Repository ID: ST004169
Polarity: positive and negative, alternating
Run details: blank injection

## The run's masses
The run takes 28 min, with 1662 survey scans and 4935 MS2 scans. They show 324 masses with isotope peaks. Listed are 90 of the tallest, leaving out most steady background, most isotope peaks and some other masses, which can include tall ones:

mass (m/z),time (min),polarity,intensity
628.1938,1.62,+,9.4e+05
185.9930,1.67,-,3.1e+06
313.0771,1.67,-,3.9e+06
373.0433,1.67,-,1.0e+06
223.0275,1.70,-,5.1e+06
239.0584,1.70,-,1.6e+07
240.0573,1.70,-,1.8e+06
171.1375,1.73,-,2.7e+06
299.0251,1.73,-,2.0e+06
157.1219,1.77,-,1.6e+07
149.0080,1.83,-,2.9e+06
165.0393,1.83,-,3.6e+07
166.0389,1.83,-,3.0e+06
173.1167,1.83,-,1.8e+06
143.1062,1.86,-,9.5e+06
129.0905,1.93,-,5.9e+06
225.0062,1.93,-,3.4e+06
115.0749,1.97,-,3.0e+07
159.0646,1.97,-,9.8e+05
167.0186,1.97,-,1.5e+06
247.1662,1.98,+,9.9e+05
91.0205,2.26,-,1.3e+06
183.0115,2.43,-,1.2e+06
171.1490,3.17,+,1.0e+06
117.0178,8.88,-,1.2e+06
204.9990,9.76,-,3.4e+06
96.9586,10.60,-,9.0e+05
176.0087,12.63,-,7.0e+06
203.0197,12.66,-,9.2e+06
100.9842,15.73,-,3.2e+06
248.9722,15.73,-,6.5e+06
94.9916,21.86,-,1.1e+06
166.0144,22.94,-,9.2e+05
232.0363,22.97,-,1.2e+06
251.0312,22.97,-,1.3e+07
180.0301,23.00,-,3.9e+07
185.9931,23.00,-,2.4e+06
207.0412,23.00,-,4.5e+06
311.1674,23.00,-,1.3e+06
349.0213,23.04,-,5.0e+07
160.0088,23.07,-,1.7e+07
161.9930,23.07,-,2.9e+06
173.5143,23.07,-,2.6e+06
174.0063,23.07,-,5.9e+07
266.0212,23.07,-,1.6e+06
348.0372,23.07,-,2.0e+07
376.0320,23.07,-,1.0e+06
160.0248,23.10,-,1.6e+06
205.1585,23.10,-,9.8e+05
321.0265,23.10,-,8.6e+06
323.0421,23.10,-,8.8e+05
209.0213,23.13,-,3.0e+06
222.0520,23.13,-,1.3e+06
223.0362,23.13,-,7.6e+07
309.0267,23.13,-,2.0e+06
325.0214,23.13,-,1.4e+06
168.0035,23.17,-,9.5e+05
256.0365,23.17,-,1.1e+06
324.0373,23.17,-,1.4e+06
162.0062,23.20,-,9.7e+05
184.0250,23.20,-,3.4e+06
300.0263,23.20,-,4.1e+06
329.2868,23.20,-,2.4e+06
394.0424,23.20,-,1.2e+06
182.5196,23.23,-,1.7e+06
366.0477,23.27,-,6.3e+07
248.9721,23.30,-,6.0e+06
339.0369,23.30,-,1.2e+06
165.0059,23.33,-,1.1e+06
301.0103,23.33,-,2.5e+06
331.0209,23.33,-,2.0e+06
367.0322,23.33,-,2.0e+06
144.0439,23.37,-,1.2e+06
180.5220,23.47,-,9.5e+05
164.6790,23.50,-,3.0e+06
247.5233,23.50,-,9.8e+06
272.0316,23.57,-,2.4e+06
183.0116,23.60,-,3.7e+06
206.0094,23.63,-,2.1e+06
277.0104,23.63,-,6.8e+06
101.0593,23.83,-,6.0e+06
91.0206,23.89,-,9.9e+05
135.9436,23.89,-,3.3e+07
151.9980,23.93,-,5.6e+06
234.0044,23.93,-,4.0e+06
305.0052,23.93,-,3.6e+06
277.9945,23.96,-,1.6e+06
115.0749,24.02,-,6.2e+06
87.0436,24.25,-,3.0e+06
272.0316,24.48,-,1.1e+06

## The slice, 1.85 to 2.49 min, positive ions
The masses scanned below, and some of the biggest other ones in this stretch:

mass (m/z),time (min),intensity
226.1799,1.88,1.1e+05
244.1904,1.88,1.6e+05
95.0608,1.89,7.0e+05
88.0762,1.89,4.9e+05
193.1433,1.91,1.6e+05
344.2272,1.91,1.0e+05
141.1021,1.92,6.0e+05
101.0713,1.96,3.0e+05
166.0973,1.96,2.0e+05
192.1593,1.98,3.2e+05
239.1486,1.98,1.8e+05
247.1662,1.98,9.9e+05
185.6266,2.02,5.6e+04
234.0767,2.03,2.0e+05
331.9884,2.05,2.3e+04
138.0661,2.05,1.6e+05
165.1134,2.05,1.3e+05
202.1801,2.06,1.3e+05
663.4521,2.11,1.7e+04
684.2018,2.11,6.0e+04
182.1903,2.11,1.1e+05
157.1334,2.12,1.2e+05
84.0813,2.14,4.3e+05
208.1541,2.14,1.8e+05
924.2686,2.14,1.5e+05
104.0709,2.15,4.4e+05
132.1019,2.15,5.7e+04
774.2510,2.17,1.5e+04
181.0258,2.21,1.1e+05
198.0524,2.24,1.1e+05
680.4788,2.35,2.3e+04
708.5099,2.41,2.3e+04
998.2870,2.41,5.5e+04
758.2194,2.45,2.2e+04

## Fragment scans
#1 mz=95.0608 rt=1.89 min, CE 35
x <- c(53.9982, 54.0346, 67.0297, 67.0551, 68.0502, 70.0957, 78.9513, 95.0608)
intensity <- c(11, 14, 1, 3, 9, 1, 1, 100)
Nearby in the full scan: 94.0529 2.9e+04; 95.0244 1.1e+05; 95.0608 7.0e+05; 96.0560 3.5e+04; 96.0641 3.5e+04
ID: The ion is C5H7N2+.
Peaks: 95.0608 precursor | 68.0502 C4H6N+ loss of HCN | 67.0297 C3H3N2+ loss of C2H4 | 54.0346 C3H4N+ loss of C2H3N

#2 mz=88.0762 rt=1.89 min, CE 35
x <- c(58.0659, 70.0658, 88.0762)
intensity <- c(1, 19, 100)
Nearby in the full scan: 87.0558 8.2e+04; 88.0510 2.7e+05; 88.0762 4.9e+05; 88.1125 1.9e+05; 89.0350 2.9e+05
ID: The ion is C4H10NO+. A better scan would help confirm this.
Peaks: 88.0762 precursor | 70.0658 C4H8N+ loss of H2O
Candidates for C4H9NO [M+H]+, with the chance of each: 2-(1-Aziridinyl)ethanol, OCCN1CC1 (0.23) | 3-ethylaziridin-2-ol, CCC1NC1O (0.10) | 3-aminobut-3-en-2-ol, C=C(N)C(C)O (0.08) | none of these (0.59)

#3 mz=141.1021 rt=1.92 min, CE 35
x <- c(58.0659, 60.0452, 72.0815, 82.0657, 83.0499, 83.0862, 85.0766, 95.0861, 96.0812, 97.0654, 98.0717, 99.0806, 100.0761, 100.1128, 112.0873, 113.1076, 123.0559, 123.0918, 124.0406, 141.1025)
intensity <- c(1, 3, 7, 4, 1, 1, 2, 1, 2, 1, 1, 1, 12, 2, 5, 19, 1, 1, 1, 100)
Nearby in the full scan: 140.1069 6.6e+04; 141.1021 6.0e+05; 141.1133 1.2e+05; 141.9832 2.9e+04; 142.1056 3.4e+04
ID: The ion is C7H13N2O+.
Peaks: 141.1025 precursor | 113.1076 C6H13N2+ loss of CO | 100.0761 C5H10NO+ loss of C2H3N | 97.0654 C6H9O+ loss of CH4N2 | 96.0812 C6H10N+ loss of CH3NO | 85.0766 C4H9N2+ loss of C3H4O | 83.0862 C6H11+ loss of CH2N2O | 82.0657 C5H8N+ loss of C2H5NO | 72.0815 C4H10N+ loss of C3H3NO | 60.0452 C2H6NO+ loss of C5H7N

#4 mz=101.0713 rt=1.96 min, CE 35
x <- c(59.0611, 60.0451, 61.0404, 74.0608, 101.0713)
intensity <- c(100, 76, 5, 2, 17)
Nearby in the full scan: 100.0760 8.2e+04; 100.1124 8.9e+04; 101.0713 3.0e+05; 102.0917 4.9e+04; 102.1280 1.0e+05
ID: The ion is C4H9N2O+.
Peaks: 101.0713 precursor | 60.0451 C2H6NO+ loss of C2H3N | 59.0611 C2H7N2+ loss of C2H2O

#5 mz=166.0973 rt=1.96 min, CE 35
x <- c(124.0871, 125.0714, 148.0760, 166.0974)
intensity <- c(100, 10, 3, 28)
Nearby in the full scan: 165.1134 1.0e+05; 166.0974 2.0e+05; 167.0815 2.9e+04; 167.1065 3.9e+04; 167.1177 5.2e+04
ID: Ion C8H12N3O+, likely [M+H]+ of C8H11N3O; structure open.
Peaks: 166.0974 precursor | 125.0714 C6H9N2O+ loss of C2H3N | 124.0871 C6H10N3+ loss of C2H2O

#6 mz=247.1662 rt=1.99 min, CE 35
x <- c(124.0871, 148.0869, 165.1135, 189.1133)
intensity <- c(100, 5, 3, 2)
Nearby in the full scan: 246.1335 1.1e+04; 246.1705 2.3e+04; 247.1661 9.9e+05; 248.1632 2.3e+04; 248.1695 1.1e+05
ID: Ion formula probably C12H19N6+. A better scan would help confirm this.
Peaks: 148.0869 C8H10N3+ loss of C4H9N3 | 124.0871 C6H10N3+

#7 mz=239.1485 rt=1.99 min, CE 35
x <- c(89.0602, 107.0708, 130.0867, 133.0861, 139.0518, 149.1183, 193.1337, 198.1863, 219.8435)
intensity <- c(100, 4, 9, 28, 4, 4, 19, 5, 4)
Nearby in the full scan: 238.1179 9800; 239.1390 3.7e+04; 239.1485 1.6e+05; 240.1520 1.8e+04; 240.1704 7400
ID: Tentatively pentaethylene glycol, OCCOCCOCCOCCOCCO (C10H22O6, [M+H]+).
Peaks: 133.0861 C6H13O3+ | 89.0602 C4H9O2+
Candidates for C10H22O6 [M+H]+, with the chance of each: pentaethylene glycol, OCCOCCOCCOCCOCCO (0.51) | none of these (0.49)

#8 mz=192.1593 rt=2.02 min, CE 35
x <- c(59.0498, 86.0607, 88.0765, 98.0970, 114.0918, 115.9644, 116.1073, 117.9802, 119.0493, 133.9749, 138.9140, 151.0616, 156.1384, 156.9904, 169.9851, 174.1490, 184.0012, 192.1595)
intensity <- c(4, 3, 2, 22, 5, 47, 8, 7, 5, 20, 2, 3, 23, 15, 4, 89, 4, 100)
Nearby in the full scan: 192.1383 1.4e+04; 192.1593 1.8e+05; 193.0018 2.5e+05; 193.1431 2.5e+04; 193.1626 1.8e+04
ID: Ion C9H22NO3+, likely [M+H]+ of C9H21NO3; structure open. Class: Organonitrogen compounds.
Peaks: 192.1595 precursor | 174.1490 C9H20NO2+ loss of H2O | 156.1384 C9H18NO+ loss of 2 H2O | 116.1073 C6H14NO+ loss of C3H8O2 | 114.0918 C6H12NO+ | 98.0970 C6H12N+ | 59.0498 C3H7O+
Candidates for C9H21NO3 [M+H]+, with the chance of each: Triisopropanolamine, CC(O)CN(CC(C)O)CC(C)O (0.43) | none of these (0.57)

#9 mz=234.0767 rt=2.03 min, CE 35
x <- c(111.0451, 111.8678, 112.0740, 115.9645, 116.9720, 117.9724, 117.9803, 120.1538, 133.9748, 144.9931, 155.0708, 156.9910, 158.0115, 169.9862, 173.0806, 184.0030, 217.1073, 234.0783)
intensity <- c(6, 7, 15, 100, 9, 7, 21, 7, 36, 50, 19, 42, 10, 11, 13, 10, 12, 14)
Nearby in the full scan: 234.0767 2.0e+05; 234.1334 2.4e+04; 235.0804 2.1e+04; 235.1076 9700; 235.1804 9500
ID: The ion is C7H17NNaO4S+. This ion alone may not settle the call. Much of the strong signal is not assigned to this ion.

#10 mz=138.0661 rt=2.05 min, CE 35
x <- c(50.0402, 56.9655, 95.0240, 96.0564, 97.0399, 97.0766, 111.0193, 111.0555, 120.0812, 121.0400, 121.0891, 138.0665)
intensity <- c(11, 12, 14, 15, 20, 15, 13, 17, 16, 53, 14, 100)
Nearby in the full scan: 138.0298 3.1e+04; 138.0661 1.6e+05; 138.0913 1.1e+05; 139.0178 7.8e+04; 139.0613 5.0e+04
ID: The ion is C6H8N3O+.
Peaks: 138.0665 precursor | 121.0400 C6H5N2O+ loss of NH3 | 111.0555 C5H7N2O+ loss of HCN | 97.0399 C4H5N2O+ loss of C2H3N | 96.0564 C4H6N3+ loss of C2H2O | 95.0240 C4H3N2O+ loss of C2H5N

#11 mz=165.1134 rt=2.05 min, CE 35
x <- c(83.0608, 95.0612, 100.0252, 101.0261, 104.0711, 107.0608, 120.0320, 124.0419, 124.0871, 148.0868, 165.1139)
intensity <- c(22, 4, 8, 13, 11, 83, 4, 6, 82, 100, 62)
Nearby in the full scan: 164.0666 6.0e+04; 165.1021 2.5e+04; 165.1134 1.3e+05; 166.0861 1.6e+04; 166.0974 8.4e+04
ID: The ion is C8H13N4+.
Peaks: 165.1139 precursor | 148.0868 C8H10N3+ loss of NH3 | 124.0871 C6H10N3+ loss of C2H3N | 107.0608 C6H7N2+ loss of C2H6N2 | 95.0612 C5H7N2+ loss of C3H6N2 | 83.0608 C4H7N2+ loss of C4H6N2

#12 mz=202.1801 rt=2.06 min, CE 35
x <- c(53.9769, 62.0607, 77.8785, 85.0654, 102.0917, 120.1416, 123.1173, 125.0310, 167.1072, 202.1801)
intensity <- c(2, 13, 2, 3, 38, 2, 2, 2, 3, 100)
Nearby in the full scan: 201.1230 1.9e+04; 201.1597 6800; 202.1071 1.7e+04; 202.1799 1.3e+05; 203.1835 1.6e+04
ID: Tentatively 4-Hydroxy-1-(2-hydroxyethyl)-2,2,6,6-tetramethylpiperidine, CC1(C)CC(O)CC(C)(C)N1CCO or a related isomer (C11H23NO2, [M+H]+). Class: Piperidines.
Peaks: 202.1801 precursor | 123.1173 C9H15+ | 102.0917 C5H12NO+ | 85.0654 C5H9O+ | 62.0607 C2H8NO+
Candidates for C11H23NO2 [M+H]+, with the chance of each: 4-Hydroxy-1-(2-hydroxyethyl)-2,2,6,6-tetramethylpiperidine, CC1(C)CC(O)CC(C)(C)N1CCO (0.39) | 1-(2-hydroxyethyl)-2,2,5,6-tetramethylpiperidin-4-ol, CC1C(O)CC(C)(C)N(CCO)C1C (0.04) | 1-(2-hydroxyethyl)-2,2,5,5-tetramethylpiperidin-4-ol, CC1(C)CN(CCO)C(C)(C)CC1O (0.04) | none of these (0.53)

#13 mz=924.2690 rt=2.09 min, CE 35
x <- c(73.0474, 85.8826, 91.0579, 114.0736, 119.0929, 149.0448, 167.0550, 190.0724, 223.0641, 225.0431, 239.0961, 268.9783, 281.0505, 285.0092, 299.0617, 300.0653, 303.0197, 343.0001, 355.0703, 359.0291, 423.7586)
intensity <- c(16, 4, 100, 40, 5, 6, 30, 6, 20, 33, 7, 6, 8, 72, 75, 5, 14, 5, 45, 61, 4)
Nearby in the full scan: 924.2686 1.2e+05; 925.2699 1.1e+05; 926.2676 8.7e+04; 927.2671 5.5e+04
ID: Reads as siloxane background ion.

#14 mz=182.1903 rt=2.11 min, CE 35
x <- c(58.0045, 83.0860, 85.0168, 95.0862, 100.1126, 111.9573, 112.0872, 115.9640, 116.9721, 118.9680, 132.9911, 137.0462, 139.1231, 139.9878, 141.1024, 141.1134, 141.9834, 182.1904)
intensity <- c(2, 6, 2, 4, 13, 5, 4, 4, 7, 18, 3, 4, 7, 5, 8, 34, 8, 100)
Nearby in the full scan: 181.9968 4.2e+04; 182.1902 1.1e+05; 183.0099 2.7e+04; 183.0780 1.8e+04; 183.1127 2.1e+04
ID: Ion formula probably C12H24N+. The spectrum may be mixed.

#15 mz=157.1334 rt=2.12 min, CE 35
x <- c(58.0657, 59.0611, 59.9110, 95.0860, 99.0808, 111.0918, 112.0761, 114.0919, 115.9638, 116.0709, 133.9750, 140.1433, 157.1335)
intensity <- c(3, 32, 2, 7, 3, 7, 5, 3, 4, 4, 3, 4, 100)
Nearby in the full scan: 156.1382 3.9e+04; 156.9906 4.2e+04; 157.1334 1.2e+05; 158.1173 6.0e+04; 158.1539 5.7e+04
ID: Ion C8H17N2O+, likely [M+H]+ of C8H16N2O; structure open.
Peaks: 157.1335 precursor | 114.0919 C6H12NO+ loss of C2H5N | 112.0761 C6H10NO+ loss of C2H7N | 111.0918 C6H11N2+ loss of C2H6O | 99.0808 C6H11O+ loss of C2H6N2 | 95.0860 C7H11+ loss of CH6N2O | 59.0611 C2H7N2+ loss of C6H10O | 58.0657 C3H8N+ loss of C5H9NO

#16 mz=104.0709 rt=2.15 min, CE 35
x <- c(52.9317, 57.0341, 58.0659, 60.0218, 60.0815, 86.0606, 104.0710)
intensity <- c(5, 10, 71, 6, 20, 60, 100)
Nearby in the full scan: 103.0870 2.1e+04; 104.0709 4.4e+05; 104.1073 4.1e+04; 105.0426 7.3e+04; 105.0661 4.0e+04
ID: Tentatively 3-aminoisobutanoic acid, CC(CN)C(=O)O or a related isomer (C4H9NO2, [M+H]+).
Peaks: 104.0710 precursor | 86.0606 C4H8NO+ loss of H2O | 60.0815 C3H10N+ loss of CO2 | 58.0659 C3H8N+ loss of CH2O2 | 57.0341 C3H5O+ loss of CH5NO
Candidates for C4H9NO2 [M+H]+, with the chance of each: 3-aminoisobutanoic acid, CC(CN)C(=O)O (0.34) | none of these (0.66)

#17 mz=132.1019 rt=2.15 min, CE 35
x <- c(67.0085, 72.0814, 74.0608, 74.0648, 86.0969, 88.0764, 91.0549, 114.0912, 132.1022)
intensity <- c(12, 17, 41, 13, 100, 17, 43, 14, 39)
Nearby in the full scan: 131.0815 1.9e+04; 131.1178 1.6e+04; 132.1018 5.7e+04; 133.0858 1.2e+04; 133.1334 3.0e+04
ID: Ion C6H14NO2+, likely [M+H]+ of C6H13NO2; structure open.
Peaks: 132.1022 precursor | 114.0912 C6H12NO+ loss of H2O | 88.0764 C4H10NO+ loss of C2H4O | 86.0969 C5H12N+ loss of CH2O2 | 74.0608 C3H8NO+ loss of C3H6O | 72.0814 C4H10N+ loss of C2H4O2

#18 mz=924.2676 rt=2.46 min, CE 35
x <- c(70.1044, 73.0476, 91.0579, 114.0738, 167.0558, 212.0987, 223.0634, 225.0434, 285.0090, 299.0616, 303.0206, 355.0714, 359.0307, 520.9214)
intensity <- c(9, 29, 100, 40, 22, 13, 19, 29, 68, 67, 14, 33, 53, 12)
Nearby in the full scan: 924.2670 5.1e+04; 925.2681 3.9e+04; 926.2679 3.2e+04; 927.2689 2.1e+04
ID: Reads as siloxane background ion.

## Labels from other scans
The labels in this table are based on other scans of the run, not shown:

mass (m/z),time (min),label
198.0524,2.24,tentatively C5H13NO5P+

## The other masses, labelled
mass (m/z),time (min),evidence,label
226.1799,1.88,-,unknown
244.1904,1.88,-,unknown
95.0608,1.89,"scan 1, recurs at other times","C5H7N2+ (perhaps background, or a peak's tail)"
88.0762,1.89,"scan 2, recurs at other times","probably C4H10NO+ (perhaps background, or a peak's tail)"
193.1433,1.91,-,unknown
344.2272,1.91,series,"likely an ethoxylated polymer, one of a series 44.026 Da apart in neutral mass"
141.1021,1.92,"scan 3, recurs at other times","C7H13N2O+ (perhaps background, or a peak's tail)"
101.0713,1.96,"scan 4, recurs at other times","C4H9N2O+ (perhaps background, or a peak's tail)"
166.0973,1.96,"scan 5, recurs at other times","probably C8H11N3O [M+H]+ (perhaps background, or a peak's tail)"
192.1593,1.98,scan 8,probably C9H21NO3 [M+H]+
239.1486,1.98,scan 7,"tentatively pentaethylene glycol, C10H22O6 [M+H]+, usually a lab contaminant"
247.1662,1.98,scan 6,tentatively C12H19N6+
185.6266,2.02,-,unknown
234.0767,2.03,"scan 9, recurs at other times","probably C7H17NNaO4S+ (the spectrum may be mixed) (perhaps background, or a peak's tail)"
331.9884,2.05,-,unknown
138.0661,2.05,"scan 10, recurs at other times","C6H8N3O+ (perhaps background, or a peak's tail)"
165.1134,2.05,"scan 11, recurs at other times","C8H13N4+ (perhaps background, or a peak's tail)"
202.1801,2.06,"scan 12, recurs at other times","tentatively 4-Hydroxy-1-(2-hydroxyethyl)-2,2,6,6-tetramethylpiperidine or an isomer, C11H23NO2 [M+H]+, usually a lab contaminant (perhaps background, or a peak's tail)"
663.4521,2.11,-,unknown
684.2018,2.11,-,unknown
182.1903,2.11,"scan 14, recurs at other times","tentatively C12H24N+ (the spectrum may be mixed) (perhaps background, or a peak's tail)"
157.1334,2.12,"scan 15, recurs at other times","probably C8H16N2O [M+H]+ (perhaps background, or a peak's tail)"
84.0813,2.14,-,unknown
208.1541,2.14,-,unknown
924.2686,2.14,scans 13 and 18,probably a siloxane background ion
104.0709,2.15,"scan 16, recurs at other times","tentatively 3-aminoisobutanoic acid or an isomer, C4H9NO2 [M+H]+ (perhaps background, or a peak's tail)"
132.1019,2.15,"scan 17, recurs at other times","probably C6H13NO2 [M+H]+ (perhaps background, or a peak's tail)"
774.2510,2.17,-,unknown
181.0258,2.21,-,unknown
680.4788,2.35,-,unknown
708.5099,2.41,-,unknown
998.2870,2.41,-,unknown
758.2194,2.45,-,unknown